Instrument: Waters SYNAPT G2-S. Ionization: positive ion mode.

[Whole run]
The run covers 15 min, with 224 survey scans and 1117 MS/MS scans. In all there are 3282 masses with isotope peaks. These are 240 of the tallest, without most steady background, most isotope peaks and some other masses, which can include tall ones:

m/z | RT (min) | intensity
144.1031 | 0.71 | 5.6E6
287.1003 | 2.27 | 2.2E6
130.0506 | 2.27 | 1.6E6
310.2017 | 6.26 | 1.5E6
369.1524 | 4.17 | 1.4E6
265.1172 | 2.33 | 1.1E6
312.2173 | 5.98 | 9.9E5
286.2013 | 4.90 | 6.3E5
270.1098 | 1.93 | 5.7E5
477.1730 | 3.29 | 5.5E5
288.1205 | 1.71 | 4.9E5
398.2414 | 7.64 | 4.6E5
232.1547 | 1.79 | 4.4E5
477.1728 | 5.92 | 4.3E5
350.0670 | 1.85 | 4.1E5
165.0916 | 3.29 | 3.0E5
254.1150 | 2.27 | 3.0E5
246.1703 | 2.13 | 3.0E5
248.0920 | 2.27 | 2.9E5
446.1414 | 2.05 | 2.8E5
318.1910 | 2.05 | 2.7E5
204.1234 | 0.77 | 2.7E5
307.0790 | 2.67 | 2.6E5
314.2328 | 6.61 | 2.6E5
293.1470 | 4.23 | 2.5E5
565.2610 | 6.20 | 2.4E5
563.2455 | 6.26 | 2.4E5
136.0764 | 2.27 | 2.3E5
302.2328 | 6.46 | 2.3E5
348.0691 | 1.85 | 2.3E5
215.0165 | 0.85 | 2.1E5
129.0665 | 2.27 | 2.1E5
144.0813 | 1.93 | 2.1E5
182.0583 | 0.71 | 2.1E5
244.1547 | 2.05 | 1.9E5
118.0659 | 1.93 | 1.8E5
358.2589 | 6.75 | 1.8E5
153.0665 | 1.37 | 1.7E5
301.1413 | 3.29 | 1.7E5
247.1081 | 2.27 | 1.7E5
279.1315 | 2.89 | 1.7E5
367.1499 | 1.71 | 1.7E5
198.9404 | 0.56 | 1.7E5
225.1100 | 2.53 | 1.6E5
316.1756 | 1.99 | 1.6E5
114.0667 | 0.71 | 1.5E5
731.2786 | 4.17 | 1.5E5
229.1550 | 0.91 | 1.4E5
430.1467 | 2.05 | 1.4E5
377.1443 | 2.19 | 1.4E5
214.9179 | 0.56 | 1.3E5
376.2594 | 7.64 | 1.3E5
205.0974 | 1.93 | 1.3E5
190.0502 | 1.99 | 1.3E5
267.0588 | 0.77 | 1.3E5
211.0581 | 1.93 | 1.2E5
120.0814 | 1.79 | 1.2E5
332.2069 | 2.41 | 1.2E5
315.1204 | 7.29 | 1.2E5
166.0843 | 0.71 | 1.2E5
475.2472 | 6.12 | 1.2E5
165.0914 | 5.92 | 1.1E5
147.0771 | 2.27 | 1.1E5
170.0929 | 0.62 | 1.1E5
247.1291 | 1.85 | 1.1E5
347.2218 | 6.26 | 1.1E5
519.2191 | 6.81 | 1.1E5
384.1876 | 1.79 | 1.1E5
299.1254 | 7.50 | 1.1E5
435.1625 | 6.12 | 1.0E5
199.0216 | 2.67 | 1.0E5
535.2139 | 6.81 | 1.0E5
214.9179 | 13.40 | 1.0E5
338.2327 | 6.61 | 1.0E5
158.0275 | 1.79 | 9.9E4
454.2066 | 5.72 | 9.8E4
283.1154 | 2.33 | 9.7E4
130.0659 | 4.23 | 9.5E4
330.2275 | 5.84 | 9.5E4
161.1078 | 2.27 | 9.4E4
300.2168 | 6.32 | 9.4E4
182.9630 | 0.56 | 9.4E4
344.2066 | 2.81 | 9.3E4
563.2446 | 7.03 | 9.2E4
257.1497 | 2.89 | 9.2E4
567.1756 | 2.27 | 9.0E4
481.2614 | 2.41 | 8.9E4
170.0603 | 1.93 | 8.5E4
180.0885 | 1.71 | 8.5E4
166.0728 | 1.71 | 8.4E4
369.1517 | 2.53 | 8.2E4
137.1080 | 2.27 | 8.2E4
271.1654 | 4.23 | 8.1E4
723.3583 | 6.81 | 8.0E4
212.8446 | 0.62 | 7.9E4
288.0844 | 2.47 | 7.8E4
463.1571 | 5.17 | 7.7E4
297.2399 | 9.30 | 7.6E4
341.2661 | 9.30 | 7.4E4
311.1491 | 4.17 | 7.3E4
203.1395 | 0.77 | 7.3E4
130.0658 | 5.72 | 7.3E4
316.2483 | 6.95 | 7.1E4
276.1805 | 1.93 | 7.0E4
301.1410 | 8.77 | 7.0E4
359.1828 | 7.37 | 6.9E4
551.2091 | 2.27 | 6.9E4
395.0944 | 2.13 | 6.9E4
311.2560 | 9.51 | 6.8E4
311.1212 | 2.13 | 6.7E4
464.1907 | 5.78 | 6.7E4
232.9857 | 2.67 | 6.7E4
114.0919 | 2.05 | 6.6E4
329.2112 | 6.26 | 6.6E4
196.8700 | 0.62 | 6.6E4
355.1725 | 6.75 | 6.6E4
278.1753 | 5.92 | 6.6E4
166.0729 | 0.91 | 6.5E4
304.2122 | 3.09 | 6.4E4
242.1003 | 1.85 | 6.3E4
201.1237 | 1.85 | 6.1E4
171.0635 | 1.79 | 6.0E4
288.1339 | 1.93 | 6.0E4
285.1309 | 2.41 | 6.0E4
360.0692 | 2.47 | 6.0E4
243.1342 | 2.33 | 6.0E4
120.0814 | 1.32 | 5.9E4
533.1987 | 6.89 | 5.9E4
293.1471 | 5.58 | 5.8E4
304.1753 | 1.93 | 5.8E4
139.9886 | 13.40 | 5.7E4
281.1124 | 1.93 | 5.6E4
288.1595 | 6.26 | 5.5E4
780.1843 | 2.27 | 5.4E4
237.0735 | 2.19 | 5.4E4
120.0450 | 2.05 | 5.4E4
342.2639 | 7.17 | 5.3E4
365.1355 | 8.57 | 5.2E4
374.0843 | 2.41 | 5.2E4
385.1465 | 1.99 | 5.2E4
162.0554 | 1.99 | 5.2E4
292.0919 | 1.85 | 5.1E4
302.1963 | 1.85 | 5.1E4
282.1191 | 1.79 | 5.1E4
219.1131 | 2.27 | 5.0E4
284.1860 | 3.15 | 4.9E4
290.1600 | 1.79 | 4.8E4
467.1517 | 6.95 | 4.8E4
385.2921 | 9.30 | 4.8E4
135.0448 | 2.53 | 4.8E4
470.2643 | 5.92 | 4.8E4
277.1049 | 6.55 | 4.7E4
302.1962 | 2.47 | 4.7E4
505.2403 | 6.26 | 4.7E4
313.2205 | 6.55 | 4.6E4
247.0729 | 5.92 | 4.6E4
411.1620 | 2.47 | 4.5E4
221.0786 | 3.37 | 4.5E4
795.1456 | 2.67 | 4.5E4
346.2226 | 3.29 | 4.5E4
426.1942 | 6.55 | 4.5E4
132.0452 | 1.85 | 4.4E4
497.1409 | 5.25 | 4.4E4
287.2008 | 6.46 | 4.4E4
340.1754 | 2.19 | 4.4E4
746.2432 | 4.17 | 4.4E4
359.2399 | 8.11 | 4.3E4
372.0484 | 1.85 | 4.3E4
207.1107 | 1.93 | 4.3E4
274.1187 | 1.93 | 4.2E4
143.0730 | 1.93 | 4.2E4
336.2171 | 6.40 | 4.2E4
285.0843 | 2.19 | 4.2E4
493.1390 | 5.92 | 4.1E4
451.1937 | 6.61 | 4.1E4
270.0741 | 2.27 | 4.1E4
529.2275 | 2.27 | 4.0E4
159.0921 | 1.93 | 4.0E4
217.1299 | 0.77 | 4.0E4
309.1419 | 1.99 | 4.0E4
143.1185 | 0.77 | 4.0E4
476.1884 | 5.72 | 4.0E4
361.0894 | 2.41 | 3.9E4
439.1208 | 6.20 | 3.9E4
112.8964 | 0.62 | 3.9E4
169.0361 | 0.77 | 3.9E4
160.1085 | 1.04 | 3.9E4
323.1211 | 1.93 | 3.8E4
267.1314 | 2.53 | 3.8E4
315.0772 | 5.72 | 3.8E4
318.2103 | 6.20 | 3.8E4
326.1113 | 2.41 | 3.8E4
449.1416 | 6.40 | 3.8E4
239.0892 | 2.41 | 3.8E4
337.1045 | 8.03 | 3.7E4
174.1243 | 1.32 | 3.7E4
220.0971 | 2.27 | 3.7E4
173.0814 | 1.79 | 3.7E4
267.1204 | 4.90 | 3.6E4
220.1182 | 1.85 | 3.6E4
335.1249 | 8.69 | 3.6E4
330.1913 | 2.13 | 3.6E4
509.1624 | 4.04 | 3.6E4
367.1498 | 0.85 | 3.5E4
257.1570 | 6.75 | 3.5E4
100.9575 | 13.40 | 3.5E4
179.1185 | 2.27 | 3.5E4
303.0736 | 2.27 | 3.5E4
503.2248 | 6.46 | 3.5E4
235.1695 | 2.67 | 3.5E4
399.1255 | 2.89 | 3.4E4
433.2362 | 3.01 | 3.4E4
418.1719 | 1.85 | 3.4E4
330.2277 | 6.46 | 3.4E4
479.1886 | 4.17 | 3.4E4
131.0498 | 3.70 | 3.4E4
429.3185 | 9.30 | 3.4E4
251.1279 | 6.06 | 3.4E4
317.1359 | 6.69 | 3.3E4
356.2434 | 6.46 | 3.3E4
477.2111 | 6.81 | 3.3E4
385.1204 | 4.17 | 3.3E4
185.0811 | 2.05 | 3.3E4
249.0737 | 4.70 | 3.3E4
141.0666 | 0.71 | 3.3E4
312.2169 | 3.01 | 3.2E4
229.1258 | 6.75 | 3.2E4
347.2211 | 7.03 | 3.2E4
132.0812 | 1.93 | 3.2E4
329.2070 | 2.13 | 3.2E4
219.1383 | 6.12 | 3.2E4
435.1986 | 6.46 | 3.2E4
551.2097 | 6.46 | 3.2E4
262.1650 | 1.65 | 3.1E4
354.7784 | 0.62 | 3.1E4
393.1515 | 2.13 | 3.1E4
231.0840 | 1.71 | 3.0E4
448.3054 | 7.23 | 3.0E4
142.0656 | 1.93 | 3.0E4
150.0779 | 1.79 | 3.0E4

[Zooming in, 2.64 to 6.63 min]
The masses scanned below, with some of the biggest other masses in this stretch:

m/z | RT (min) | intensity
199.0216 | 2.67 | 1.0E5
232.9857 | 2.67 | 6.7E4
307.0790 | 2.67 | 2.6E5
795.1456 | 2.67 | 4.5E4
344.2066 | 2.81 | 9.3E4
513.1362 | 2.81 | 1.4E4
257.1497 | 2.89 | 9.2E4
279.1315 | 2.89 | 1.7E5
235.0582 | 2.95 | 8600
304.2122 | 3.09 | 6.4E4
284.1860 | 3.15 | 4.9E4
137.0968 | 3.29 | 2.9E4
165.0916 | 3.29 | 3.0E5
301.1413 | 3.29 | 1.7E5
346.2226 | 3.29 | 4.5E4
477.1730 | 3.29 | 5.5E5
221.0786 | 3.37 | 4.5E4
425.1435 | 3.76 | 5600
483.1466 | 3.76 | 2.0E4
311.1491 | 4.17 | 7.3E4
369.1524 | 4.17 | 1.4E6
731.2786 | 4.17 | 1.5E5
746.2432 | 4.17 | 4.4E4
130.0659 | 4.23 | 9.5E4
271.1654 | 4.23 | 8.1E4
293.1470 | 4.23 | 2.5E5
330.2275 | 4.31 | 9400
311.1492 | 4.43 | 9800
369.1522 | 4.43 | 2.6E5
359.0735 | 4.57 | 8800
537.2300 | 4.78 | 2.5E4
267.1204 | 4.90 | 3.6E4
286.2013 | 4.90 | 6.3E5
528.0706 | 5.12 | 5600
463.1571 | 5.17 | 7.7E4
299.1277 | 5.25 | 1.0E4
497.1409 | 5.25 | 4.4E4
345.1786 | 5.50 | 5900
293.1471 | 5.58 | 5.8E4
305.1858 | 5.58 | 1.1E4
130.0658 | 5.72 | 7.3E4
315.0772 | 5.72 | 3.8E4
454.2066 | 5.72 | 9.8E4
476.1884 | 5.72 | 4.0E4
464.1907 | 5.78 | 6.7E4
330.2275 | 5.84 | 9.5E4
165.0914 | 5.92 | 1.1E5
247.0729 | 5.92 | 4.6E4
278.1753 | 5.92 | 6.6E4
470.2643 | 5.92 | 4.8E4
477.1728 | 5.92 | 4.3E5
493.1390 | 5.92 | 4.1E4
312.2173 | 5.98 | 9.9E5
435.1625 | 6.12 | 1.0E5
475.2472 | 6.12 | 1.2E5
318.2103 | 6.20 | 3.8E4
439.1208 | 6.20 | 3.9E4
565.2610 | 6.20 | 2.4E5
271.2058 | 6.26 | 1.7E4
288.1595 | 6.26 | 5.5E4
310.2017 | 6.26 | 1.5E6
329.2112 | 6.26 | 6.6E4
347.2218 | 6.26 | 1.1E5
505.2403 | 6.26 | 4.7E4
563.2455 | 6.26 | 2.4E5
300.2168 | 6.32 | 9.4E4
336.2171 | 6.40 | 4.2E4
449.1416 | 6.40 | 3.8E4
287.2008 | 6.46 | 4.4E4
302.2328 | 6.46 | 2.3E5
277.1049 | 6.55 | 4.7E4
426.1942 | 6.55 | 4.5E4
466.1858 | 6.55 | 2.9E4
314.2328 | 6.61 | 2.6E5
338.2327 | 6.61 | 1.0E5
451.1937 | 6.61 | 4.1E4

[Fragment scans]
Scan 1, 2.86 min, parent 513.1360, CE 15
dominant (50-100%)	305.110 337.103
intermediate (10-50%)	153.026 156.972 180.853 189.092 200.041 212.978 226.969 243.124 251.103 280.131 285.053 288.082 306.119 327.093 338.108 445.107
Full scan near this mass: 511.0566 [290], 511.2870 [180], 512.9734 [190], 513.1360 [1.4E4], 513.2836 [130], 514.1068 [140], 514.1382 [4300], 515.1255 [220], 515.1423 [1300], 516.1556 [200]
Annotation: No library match. Tentative formulas, best first: C21H25N2O13+ 0.18. Mass differences fit C6H8O6 to 337.103.

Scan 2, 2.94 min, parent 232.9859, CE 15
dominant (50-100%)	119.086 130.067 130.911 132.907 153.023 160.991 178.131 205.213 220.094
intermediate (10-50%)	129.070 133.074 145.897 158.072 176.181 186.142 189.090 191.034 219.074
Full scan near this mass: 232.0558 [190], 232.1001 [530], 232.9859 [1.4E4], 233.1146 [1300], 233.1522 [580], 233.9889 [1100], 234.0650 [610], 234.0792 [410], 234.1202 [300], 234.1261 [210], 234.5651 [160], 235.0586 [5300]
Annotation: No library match. No confident formula.

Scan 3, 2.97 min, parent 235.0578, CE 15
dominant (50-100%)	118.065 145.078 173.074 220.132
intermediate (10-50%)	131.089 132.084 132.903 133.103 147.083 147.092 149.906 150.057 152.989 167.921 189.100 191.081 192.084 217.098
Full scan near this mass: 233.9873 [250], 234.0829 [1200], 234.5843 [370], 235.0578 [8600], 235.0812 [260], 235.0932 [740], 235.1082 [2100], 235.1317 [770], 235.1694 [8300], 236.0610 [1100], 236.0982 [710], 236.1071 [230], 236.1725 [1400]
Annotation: Tentative composition C10H12NaO5+. This ion alone may not settle the call. Some main peaks are unassigned, so the spectrum may be mixed. The spectrum may be mixed.

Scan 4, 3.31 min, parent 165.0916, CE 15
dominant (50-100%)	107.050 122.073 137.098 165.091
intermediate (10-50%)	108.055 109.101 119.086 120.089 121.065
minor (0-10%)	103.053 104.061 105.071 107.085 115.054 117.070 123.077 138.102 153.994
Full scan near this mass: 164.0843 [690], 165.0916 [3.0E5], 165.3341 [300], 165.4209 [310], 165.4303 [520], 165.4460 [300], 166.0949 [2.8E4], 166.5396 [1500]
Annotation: Ion formula C10H13O2+; adduct and structure open. Estimated probability 1.00.
Fragment ions: 103.053 C8H7+; 105.071 C8H9+; 107.050 C7H7O+; 107.085 C8H11+; 109.101 C8H13+; 115.054 C9H7+; 117.070 C9H9+; 119.086 C9H11+; 121.065 C8H9O+; 137.098 C9H13O+; 165.091 precursor

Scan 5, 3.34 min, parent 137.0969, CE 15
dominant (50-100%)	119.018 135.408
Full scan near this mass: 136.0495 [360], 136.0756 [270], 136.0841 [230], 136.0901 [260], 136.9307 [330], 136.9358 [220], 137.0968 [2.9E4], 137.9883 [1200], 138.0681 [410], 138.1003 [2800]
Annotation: Elutes with scan 4, whose fragments include this mass, so it may be a piece broken off in the ion source. From this scan alone: Ion formula C9H13O+; adduct and structure open. May be an in-source fragment. Some main peaks are unassigned, so the spectrum may be mixed.

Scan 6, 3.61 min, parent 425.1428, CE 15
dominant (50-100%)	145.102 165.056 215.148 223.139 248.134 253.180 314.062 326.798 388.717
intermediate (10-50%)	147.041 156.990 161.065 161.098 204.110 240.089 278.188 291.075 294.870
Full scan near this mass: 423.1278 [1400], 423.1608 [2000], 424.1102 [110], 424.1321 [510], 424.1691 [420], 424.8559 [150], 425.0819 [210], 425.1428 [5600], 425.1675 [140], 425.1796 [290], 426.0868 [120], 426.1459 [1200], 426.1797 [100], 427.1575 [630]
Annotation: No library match. No confident formula. Fragments with one fitting formula: 145.102 C11H13+.

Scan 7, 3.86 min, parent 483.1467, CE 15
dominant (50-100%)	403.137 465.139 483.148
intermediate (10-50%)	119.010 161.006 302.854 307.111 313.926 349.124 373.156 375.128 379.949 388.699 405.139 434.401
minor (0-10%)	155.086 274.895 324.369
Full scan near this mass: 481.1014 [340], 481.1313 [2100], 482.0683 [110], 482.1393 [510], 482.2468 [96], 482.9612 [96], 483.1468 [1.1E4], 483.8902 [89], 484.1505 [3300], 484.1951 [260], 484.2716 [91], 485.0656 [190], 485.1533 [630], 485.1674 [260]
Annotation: Tentative composition C20H28NaO12+. This scan alone may not settle the call. Estimated probability 0.75.
Fragment ions: 119.010 C5H4NaO2+; 155.086 C12H11+; 161.006 C3H6NaO6+; 349.124 C16H22NaO7+; 403.137 C19H24NaO8+; 465.139 C20H26NaO11+; 483.148 precursor

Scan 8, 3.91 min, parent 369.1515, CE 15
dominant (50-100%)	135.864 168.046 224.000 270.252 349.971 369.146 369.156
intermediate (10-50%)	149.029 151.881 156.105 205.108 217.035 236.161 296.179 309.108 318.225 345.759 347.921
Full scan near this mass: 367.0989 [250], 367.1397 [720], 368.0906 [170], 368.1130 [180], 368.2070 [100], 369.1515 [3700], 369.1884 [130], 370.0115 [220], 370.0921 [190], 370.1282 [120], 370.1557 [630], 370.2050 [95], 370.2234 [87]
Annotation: Tentative composition C16H26NaO8+. This scan alone may not settle the call. Some main peaks are unassigned, so the spectrum may be mixed.

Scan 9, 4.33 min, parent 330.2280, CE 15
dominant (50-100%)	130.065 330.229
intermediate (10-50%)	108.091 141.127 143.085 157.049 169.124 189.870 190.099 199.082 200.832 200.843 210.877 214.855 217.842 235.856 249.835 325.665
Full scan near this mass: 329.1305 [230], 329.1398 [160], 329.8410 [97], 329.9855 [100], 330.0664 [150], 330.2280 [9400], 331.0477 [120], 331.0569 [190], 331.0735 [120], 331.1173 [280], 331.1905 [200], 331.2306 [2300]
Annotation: Ion formula C17H32NO5+; adduct and structure open. This scan alone may not settle the call. Some main peaks are unassigned, so the spectrum may be mixed.

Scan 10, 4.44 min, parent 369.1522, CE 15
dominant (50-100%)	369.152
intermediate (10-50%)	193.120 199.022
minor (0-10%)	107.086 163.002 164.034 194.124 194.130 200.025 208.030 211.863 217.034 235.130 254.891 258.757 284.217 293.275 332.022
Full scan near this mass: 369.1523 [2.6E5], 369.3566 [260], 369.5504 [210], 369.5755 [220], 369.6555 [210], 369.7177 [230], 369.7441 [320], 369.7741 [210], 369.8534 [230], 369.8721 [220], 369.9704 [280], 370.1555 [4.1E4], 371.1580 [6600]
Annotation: Tentative composition C16H26NaO8+. Estimated probability 0.81.
Fragment ions: 107.086 C8H11+; 193.120 C10H18NaO2+; 199.022 C6H8NaO6+; 217.034 C8H9O7+; 235.130 C12H20NaO3+; 369.152 precursor

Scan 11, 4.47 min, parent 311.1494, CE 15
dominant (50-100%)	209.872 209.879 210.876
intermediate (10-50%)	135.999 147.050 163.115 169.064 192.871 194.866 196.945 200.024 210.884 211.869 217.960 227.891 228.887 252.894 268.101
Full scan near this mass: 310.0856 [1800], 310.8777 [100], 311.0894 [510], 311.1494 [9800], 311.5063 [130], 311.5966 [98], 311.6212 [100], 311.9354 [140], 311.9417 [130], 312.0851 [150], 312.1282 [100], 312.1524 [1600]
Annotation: Tentative composition C16H23O6+. This scan alone may not settle the call. Some main peaks are unassigned, so the spectrum may be mixed.

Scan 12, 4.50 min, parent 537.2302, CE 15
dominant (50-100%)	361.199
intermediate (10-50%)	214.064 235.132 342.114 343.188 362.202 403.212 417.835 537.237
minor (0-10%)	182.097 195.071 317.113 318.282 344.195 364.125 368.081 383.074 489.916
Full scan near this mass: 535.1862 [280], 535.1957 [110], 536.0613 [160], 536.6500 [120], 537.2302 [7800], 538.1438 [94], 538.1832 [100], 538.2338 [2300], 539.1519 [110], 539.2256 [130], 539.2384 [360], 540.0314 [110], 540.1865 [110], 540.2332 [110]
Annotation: Tentative composition C25H38NaO11+. This ion alone may not settle the call. Estimated probability 0.63.
Fragment ions: 361.199 C19H30NaO5+; 537.237 precursor

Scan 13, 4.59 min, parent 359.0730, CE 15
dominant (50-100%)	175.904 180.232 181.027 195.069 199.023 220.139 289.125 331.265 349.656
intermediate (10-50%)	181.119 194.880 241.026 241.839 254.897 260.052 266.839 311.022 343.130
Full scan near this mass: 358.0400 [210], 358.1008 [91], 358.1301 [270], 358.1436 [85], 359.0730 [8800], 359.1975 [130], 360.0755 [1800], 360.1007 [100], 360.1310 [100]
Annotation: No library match. No confident formula.

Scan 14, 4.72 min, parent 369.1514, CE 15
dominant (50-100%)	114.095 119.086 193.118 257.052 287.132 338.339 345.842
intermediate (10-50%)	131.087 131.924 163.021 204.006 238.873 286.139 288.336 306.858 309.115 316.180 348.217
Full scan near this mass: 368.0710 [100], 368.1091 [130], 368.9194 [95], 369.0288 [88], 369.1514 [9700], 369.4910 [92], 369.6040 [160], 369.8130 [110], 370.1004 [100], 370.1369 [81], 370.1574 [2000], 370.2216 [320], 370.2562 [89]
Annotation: Tentative composition C16H26NaO8+. This scan alone may not settle the call. Some main peaks are unassigned, so the spectrum may be mixed.

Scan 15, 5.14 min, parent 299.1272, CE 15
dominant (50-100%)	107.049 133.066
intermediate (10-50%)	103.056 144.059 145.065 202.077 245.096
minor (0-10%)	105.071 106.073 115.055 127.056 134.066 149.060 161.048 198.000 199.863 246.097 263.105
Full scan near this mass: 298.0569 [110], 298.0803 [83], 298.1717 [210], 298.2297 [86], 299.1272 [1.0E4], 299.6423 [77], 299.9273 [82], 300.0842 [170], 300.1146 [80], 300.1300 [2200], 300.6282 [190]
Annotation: Ion formula C18H19O4+; adduct and structure open. Estimated probability 1.00.
Fragment ions: 103.056 C8H7+; 105.071 C8H9+; 107.049 C7H7O+; 115.055 C9H7+; 133.066 C9H9O+; 145.065 C10H9O+; 149.060 C9H9O2+; 245.096 C18H13O+; 263.105 C18H15O2+
Possible structures for C18H18O4 [M+H]+ (probability): Enterolactone, O=C1OCC(Cc2cccc(O)c2)C1Cc1cccc(O)c1, p=0.34; 3,4-bis[(4-hydroxyphenyl)methyl]oxolan-2-one, O=C1OCC(Cc2ccc(O)cc2)C1Cc1ccc(O)cc1, p=0.09; not listed, p=0.57

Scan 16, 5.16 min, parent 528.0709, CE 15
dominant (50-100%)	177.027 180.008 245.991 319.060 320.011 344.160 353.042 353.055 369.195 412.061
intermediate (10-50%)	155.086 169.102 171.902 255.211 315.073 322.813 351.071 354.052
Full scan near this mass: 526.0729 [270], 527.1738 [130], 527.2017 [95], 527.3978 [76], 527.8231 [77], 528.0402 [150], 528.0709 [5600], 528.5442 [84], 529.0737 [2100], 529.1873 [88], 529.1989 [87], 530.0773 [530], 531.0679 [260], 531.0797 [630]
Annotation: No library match. No confident formula. Fragments with one fitting formula: 169.102 C13H13+, 155.086 C12H11+.

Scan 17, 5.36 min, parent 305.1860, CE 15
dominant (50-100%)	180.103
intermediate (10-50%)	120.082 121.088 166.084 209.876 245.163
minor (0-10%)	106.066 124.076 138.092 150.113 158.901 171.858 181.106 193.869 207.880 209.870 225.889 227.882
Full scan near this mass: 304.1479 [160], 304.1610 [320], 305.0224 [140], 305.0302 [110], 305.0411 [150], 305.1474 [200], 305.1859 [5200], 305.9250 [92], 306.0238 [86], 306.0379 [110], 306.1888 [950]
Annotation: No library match. Tentative formulas, best first: C17H25N2O3+ 0.41. Mass differences fit C2H4O2 to 245.163. Fragments with one fitting formula: 150.113 C6H16NO3+, 138.092 C8H12NO+, 120.082 C8H10N+, 106.066 C7H8N+.

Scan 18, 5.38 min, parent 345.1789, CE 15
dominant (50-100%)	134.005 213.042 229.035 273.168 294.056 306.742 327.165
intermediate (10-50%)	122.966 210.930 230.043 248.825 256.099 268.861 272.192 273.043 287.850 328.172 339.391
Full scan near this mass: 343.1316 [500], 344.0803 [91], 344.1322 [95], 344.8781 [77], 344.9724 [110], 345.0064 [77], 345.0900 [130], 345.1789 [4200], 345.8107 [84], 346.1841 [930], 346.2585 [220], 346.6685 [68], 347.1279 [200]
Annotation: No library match. No confident formula.

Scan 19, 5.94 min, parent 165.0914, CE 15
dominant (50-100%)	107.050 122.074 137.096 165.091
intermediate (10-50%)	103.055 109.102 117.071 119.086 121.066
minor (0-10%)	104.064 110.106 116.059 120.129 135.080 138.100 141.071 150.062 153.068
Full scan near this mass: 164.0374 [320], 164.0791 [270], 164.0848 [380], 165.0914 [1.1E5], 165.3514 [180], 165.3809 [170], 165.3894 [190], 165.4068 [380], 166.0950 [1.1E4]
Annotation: Ion formula C10H13O2+; adduct and structure open. Estimated probability 1.00.
Fragment ions: 103.055 C8H7+; 107.050 C7H7O+; 109.102 C8H13+; 117.071 C9H9+; 119.086 C9H11+; 121.066 C8H9O+; 135.080 C9H11O+; 137.096 C9H13O+; 165.091 precursor

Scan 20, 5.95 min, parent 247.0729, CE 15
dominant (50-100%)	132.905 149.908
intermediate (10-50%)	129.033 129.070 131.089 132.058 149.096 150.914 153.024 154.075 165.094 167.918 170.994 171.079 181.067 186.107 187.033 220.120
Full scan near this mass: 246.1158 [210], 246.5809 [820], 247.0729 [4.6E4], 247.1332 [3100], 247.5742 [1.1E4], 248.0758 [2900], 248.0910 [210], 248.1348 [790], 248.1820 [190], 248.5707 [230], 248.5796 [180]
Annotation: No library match. No confident formula. Mass differences fit H3PO4 to 149.096. Fragments with one fitting formula: 129.070 C10H9+.

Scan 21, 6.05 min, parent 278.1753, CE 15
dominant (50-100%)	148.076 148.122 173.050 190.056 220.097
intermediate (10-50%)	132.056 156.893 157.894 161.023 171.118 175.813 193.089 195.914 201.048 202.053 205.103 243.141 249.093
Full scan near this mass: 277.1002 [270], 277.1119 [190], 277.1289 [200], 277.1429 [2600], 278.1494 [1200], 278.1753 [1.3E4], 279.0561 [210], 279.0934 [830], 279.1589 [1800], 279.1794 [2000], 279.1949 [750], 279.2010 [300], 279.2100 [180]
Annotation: Tentative composition C16H24NO3+. Some main peaks are unassigned, so the spectrum may be mixed.

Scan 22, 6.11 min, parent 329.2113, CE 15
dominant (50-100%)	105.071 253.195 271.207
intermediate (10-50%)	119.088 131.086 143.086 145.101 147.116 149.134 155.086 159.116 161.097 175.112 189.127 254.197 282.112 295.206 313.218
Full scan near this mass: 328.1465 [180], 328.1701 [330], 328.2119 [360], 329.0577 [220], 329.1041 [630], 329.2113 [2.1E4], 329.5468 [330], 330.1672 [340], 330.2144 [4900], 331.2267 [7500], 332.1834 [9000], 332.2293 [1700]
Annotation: Ion formula C21H29O3+; adduct and structure open. Estimated probability 0.99.
Fragment ions: 105.071 C8H9+; 131.086 C10H11+; 143.086 C11H11+; 145.101 C11H13+; 147.116 C11H15+; 149.134 C11H17+; 155.086 C12H11+; 159.116 C12H15+; 161.097 C11H13O+; 175.112 C12H15O+; 189.127 C13H17O+; 253.195 C19H25+; 271.207 C19H27O+

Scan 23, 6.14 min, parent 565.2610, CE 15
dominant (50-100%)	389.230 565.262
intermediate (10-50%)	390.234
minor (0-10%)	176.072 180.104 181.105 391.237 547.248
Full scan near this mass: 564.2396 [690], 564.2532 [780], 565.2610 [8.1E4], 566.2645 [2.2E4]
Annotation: Tentative composition C27H42NaO11+. This scan alone may not settle the call. Estimated probability 0.79.
Fragment ions: 389.230 C21H34NaO5+; 565.262 precursor

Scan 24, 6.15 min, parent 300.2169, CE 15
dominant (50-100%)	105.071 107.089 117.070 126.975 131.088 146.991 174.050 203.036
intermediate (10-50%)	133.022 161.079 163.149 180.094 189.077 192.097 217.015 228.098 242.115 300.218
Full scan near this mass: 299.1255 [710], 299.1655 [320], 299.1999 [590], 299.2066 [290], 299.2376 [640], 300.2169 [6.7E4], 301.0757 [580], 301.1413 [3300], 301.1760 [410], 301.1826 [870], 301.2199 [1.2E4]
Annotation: Tentative composition C16H30NO4+. Some main peaks are unassigned, so the spectrum may be mixed.

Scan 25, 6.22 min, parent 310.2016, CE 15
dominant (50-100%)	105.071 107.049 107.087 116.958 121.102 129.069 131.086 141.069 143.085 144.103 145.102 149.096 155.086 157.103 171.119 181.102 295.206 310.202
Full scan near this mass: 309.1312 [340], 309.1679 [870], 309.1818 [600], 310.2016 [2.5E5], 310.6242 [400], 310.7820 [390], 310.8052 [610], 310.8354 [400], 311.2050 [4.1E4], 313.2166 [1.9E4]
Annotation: Likely formula C17H27NO4 ([M+H]+, ion C17H28NO4+). Estimated probability 0.75.
Fragment ions: 105.071 C8H9+; 107.049 C7H7O+; 107.087 C8H11+; 121.102 C9H13+; 129.069 C10H9+; 131.086 C10H11+; 141.069 C11H9+; 143.085 C11H11+; 144.103 C7H14NO2+; 145.102 C11H13+; 149.096 C10H13O+; 155.086 C12H11+; 157.103 C12H13+; 181.102 C14H13+; 310.202 precursor

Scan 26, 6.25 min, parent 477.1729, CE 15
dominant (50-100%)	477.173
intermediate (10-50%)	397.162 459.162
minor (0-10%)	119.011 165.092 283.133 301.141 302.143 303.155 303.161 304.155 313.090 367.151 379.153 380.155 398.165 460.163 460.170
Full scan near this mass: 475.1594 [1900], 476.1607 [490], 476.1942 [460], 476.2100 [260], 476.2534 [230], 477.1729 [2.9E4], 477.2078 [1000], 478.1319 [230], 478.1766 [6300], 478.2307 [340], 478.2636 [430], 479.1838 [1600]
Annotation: [M+Na]+ of C22H30O10; a weak lead is alpha-CEHC glucuronide, Cc1c(C)c2c(c(C)c1OC1OC(C(=O)O)C(O)C(O)C1O)CCC(C)(CCC(=O)O)O2 or something close to it. This scan alone may not settle the call. Estimated probability 0.53.
Fragment ions: 119.011 C5H4NaO2+; 165.092 C10H13O2+; 301.141 C16H22NaO4+; 303.155 C16H24NaO4+; 303.161 C18H23O4+; 367.151 C20H24NaO5+; 397.162 C21H26NaO6+; 459.162 C22H28NaO9+; 477.173 precursor
Possible structures for C22H30O10 [M+Na]+ (probability): alpha-CEHC glucuronide, Cc1c(C)c2c(c(C)c1OC1OC(C(=O)O)C(O)C(O)C1O)CCC(C)(CCC(=O)O)O2, p=0.24; not listed, p=0.76

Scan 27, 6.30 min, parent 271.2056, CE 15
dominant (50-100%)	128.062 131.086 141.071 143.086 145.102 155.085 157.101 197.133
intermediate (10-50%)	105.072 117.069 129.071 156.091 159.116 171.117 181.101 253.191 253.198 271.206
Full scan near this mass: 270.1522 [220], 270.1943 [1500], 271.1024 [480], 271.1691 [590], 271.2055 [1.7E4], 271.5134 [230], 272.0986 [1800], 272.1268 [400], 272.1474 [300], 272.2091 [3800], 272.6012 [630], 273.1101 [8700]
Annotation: Appears at about the same time as scan 22, which has this ion among its fragments, so it may be a piece formed before the scan. Without that clue: Ion formula C19H27O+; adduct and structure open. Estimated probability 1.00.
Fragment ions: 117.069 C9H9+; 129.071 C10H9+; 131.086 C10H11+; 141.071 C11H9+; 143.086 C11H11+; 145.102 C11H13+; 155.085 C12H11+; 157.101 C12H13+; 159.116 C12H15+; 171.117 C13H15+; 197.133 C15H17+; 271.206 precursor

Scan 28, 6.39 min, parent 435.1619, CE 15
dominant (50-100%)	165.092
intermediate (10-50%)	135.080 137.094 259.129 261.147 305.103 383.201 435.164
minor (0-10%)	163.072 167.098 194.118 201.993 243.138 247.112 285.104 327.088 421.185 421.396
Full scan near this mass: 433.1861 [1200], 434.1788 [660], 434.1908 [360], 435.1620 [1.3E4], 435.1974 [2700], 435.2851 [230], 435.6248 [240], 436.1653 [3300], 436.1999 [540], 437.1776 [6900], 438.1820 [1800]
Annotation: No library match. No confident formula. Mass differences fit C6H8O6 to 259.129.

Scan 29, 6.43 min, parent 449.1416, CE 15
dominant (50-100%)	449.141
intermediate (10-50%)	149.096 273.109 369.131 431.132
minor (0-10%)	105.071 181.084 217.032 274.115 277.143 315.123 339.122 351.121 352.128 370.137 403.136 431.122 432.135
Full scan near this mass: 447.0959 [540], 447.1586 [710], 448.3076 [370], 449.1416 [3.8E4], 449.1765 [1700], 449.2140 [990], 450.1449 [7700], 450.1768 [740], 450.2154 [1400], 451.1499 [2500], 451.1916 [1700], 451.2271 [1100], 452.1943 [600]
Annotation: Tentative composition C20H26NaO10+. Estimated probability 0.60.
Fragment ions: 105.071 C8H9+; 149.096 C10H13O+; 181.084 C8H14NaO3+; 217.032 C6H10NaO7+; 273.109 C14H18NaO4+; 339.122 C18H20NaO5+; 369.131 C19H22NaO6+; 403.136 C19H24NaO8+; 431.132 C20H24NaO9+; 449.141 precursor

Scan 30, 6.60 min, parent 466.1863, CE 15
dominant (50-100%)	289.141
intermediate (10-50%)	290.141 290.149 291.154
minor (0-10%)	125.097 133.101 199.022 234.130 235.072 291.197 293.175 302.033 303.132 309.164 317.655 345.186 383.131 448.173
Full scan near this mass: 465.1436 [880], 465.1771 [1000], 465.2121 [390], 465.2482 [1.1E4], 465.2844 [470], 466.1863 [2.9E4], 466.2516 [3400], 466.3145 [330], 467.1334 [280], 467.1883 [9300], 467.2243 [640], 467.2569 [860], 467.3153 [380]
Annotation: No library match. Tentative formulas, best first: C18H32N3O9S+ 0.14. Fragments with one fitting formula: 133.101 C10H13+.

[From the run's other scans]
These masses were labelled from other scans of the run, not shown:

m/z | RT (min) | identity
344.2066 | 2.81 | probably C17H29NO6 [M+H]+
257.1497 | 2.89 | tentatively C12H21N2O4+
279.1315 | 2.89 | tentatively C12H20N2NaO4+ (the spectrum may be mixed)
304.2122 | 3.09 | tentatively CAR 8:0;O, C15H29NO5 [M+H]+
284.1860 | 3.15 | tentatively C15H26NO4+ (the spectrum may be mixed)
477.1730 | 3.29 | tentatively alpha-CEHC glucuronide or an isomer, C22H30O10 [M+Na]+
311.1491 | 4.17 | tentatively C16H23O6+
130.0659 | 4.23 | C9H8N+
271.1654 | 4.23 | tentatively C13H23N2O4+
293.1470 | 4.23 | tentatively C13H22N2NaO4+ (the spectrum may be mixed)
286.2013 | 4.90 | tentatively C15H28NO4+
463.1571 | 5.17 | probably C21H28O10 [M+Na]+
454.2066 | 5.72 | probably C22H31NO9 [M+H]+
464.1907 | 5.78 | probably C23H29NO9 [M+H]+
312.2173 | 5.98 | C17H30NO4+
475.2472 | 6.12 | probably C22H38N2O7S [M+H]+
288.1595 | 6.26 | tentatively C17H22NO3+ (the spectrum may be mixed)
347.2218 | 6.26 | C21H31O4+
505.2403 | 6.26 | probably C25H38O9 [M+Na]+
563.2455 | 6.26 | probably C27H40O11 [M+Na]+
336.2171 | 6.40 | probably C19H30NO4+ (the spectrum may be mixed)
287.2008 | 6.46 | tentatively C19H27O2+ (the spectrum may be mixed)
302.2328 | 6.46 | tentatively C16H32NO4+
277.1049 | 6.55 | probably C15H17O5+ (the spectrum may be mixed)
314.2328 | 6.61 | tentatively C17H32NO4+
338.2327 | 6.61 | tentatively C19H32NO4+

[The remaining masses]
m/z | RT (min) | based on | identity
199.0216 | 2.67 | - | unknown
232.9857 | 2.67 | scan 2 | unknown
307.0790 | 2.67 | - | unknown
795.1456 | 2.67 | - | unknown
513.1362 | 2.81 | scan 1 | unknown
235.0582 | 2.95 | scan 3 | tentatively C10H12NaO5+ (the spectrum may be mixed)
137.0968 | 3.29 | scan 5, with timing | C9H13O+, probably an in-source fragment of the molecule that gives 165.0916 (C10H13O2+)
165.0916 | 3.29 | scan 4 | C10H13O2+
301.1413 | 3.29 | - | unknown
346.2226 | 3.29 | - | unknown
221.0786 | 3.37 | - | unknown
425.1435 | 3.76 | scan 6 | unknown
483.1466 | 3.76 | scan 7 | tentatively C20H28NaO12+
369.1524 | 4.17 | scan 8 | tentatively C16H26NaO8+ (the spectrum may be mixed)
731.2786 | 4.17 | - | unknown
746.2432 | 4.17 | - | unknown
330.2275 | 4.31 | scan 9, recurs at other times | probably C17H32NO5+ (the spectrum may be mixed) (perhaps background, or a peak's tail)
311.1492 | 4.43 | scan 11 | tentatively C16H23O6+ (the spectrum may be mixed)
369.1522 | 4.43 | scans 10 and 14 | tentatively C16H26NaO8+
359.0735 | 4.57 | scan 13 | unknown
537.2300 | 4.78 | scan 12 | tentatively C25H38NaO11+
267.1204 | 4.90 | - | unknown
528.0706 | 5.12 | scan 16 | unknown
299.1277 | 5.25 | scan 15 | C18H19O4+
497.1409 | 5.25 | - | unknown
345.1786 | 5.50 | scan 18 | unknown
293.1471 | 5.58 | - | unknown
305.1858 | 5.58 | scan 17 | unknown
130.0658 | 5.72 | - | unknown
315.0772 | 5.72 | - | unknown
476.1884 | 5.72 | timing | probably [M+Na]+ of the molecule that gives 454.2066 (C22H31NO9)
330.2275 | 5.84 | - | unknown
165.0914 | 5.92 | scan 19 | C10H13O2+
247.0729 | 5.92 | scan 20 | unknown
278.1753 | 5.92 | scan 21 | tentatively C16H24NO3+ (the spectrum may be mixed)
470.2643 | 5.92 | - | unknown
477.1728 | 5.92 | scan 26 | tentatively alpha-CEHC glucuronide or an isomer, C22H30O10 [M+Na]+
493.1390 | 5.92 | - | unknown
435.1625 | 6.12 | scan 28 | unknown
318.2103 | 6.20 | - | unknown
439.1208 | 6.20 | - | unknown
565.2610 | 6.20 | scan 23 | tentatively C27H42NaO11+
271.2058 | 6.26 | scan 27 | C19H27O+
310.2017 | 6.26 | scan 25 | probably C17H27NO4 [M+H]+
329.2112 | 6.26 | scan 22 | C21H29O3+
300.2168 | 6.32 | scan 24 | tentatively C16H30NO4+ (the spectrum may be mixed)
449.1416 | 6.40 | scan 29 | tentatively C20H26NaO10+
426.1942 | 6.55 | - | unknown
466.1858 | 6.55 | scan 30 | unknown
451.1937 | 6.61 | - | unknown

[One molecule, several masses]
- At 5.72 min, 2 masses probably come from one molecule, C22H31NO9: 454.2066 [M+H]+ and 476.1884 [M+Na]+.